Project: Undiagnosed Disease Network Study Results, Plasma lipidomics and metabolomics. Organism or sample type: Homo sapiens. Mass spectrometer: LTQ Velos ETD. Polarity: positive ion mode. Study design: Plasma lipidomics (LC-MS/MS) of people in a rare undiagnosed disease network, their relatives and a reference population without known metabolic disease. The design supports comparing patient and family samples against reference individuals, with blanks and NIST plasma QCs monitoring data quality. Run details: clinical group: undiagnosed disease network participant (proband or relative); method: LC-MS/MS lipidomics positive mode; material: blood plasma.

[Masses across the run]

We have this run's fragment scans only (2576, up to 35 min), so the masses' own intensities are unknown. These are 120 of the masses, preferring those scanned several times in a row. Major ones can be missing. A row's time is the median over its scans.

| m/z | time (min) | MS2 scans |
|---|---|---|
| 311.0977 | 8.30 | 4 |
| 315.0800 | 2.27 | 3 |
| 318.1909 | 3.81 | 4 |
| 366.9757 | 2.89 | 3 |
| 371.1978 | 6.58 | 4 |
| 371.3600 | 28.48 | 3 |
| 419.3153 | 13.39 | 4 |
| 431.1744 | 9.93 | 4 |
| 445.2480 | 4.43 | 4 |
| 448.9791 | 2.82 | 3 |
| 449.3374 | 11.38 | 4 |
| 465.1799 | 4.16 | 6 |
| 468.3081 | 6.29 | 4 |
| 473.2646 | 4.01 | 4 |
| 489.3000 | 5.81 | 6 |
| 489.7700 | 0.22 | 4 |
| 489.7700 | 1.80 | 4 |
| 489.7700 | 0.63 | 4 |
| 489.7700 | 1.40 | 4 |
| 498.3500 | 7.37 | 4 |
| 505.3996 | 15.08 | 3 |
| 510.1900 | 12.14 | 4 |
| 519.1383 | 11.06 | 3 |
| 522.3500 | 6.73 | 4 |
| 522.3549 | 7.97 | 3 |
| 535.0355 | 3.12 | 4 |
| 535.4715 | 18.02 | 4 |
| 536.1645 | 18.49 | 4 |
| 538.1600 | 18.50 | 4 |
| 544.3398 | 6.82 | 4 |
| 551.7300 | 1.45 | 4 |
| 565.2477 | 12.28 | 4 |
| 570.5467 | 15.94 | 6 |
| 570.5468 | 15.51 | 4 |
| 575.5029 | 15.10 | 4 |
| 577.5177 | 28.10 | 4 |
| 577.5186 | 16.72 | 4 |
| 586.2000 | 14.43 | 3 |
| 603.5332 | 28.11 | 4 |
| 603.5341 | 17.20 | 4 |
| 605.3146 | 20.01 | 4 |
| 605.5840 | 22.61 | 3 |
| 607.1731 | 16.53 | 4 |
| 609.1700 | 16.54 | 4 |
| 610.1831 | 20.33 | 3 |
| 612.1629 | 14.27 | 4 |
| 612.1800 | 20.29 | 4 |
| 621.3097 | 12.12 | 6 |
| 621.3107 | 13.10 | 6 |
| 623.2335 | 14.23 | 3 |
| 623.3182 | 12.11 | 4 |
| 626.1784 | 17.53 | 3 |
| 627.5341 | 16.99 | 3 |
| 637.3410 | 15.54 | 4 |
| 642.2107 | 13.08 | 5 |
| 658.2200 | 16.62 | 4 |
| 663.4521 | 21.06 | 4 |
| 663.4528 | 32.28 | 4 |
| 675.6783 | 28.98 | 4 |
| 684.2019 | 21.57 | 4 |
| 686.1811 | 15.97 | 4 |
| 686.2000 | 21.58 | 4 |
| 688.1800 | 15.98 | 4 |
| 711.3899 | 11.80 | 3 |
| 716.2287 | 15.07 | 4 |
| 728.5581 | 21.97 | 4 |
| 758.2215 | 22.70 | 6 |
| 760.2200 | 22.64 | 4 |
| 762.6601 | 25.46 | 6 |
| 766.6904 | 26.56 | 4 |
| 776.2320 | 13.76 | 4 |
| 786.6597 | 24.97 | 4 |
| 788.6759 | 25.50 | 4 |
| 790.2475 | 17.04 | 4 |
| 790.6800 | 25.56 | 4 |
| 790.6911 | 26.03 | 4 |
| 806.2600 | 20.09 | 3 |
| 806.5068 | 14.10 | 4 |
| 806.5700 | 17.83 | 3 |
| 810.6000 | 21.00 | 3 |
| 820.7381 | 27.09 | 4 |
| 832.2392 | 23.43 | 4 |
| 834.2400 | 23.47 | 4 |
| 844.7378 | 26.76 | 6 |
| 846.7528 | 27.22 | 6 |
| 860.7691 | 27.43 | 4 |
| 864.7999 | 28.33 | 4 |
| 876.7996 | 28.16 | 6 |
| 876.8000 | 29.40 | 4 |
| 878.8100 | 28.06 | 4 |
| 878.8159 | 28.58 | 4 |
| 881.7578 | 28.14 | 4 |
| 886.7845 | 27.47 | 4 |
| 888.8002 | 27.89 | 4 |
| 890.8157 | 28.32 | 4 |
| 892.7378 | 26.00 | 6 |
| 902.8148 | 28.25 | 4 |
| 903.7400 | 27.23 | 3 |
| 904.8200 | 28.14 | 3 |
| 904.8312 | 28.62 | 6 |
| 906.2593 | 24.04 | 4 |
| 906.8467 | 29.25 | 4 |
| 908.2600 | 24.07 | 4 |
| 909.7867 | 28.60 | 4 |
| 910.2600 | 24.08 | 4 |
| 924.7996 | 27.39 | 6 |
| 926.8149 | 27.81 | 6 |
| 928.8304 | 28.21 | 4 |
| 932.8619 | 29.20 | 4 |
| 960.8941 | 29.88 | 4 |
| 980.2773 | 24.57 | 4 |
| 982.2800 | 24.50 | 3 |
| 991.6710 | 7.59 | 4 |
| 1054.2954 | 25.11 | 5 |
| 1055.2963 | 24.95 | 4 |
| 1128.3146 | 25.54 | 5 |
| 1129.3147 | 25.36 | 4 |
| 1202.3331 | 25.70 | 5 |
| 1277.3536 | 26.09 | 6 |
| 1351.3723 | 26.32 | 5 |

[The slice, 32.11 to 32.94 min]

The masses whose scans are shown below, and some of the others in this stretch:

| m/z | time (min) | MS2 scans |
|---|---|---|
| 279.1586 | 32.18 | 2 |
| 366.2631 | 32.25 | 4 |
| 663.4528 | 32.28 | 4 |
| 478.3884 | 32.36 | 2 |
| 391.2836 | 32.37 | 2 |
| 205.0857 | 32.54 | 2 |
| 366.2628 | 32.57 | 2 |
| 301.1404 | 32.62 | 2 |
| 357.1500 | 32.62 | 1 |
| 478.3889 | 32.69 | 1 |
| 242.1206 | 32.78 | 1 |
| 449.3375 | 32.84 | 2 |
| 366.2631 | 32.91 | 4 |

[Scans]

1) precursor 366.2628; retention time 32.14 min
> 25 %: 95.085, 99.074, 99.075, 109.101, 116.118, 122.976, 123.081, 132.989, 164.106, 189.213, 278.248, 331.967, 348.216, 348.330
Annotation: Best ion formula, uncertain: C21H36NO4+.

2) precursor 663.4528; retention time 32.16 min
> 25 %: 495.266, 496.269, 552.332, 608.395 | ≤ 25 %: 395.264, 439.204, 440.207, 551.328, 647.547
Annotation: [M+H]+ of C42H63O4P, probably Tris(2,4-di-tert-butylphenyl)phosphate, CC(C)(C)c1ccc(OP(=O)(Oc2ccc(C(C)(C)C)cc2C(C)(C)C)Oc2ccc(C(C)(C)C)cc2C(C)(C)C)c(C(C)(C)C)c1.

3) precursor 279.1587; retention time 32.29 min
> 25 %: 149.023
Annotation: [M+H]+ of C16H22O4; a weak lead is Dibutyl phthalate, CCCCOC(=O)c1ccccc1C(=O)OCCCC or something close to it. Likely class: Benzene and substituted derivatives. This scan alone may not settle the call.
Fragment ions: m/z 149.023 C8H5O3+ loss of C8H18O
Chance of each structure for C16H22O4 [M+H]+: Dibutyl phthalate, CCCCOC(=O)c1ccccc1C(=O)OCCCC 0.43 | Diisobutyl phthalate, CC(C)COC(=O)c1ccccc1C(=O)OCC(C)C 0.07 | Octyl hydrogen phthalate, CCCCCCCCOC(=O)c1ccccc1C(=O)O 0.06 | not listed 0.44

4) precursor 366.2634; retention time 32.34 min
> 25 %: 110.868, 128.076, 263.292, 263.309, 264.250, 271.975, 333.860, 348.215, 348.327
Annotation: Best ion formula, uncertain: C21H36NO4+. This scan alone may not settle the call.

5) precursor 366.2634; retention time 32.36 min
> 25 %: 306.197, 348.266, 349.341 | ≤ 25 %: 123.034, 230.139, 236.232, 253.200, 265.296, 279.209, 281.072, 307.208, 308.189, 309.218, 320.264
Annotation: Best ion formula, uncertain: C21H36NO4+. This scan alone may not settle the call. Some main peaks are unassigned, so the spectrum may be mixed.

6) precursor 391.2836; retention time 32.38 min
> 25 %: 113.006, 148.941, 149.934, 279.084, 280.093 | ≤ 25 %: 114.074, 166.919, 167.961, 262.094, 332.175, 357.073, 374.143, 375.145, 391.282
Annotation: The ion is C24H39O4+. This scan alone may not settle the call. Some main peaks are unassigned, so the spectrum may be mixed.

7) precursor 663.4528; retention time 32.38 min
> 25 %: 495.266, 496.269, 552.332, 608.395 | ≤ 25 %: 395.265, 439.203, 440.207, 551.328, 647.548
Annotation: [M+H]+ of C42H63O4P, probably Tris(2,4-di-tert-butylphenyl)phosphate, CC(C)(C)c1ccc(OP(=O)(Oc2ccc(C(C)(C)C)cc2C(C)(C)C)Oc2ccc(C(C)(C)C)cc2C(C)(C)C)c(C(C)(C)C)c1.

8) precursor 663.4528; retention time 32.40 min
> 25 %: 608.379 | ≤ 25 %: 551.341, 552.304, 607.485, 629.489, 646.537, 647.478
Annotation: The ion is C42H64O4P+. This scan alone may not settle the call. Some main peaks are unassigned, so the spectrum may be mixed.

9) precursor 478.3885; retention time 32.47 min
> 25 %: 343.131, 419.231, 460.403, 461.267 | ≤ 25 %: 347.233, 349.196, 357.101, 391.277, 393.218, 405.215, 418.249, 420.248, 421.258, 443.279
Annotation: Best ion formula, uncertain: C29H52NO4+. Some main peaks are unassigned, so the spectrum may be mixed.

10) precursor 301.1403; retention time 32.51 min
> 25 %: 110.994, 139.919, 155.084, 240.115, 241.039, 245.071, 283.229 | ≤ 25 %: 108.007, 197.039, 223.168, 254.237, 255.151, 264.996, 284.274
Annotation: Best ion formula, uncertain: C16H22NaO4+. This scan alone may not settle the call.

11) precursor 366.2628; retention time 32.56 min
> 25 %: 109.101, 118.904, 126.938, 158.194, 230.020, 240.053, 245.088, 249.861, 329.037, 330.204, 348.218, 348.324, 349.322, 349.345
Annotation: Best ion formula, uncertain: C21H36NO4+. This scan alone may not settle the call.

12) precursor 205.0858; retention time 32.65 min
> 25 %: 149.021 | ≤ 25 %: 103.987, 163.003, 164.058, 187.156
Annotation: Best ion formula, uncertain: C12H13O3+. This scan alone may not settle the call. Some main peaks are unassigned, so the spectrum may be mixed.

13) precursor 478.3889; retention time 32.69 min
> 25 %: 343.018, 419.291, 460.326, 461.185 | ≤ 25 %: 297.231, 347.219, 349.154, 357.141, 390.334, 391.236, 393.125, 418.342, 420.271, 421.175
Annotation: Best ion formula, uncertain: C29H52NO4+. This scan alone may not settle the call. Some main peaks are unassigned, so the spectrum may be mixed.

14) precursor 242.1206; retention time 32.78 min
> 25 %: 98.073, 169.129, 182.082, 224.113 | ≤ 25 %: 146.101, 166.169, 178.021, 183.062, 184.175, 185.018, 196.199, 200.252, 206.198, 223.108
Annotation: Best ion formula, uncertain: C12H20NO2S+. This scan alone may not settle the call. Some main peaks are unassigned, so the spectrum may be mixed.

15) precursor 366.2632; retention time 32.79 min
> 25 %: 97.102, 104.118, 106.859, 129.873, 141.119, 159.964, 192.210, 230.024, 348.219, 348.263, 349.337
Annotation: Best ion formula, uncertain: C21H36NO4+. This scan alone may not settle the call.

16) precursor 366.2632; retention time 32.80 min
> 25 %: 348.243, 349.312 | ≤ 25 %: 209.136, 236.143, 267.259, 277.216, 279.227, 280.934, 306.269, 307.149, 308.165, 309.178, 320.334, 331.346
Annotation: Best ion formula, uncertain: C21H36NO4+. Some main peaks are unassigned, so the spectrum may be mixed.

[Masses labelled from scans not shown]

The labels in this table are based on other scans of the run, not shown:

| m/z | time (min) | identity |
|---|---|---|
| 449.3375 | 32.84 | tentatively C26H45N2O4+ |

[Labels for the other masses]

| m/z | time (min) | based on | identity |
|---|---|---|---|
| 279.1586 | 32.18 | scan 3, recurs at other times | tentatively Dibutyl phthalate or an isomer, C16H22O4 [M+H]+, usually a lab contaminant (perhaps background, or a peak's tail) |
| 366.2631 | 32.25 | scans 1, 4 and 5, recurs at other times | tentatively C21H36NO4+ (perhaps background, or a peak's tail) |
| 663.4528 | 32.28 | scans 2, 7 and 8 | likely Tris(2,4-di-tert-butylphenyl)phosphate, C42H63O4P [M+H]+, usually a lab contaminant |
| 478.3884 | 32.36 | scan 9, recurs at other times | tentatively C29H52NO4+ (the spectrum may be mixed) (perhaps background, or a peak's tail) |
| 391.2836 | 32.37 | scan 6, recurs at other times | probably C24H39O4+ (the spectrum may be mixed) (perhaps background, or a peak's tail) |
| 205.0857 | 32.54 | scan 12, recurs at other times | tentatively C12H13O3+ (the spectrum may be mixed) (perhaps background, or a peak's tail) |
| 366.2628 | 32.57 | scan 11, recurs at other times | tentatively C21H36NO4+ (perhaps background, or a peak's tail) |
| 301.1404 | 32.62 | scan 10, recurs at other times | tentatively C16H22NaO4+ (perhaps background, or a peak's tail) |
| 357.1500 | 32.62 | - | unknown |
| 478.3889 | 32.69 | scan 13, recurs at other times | tentatively C29H52NO4+ (the spectrum may be mixed) (perhaps background, or a peak's tail) |
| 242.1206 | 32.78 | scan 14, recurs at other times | tentatively C12H20NO2S+ (the spectrum may be mixed) (perhaps background, or a peak's tail) |
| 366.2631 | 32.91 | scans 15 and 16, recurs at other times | tentatively C21H36NO4+ (perhaps background, or a peak's tail) |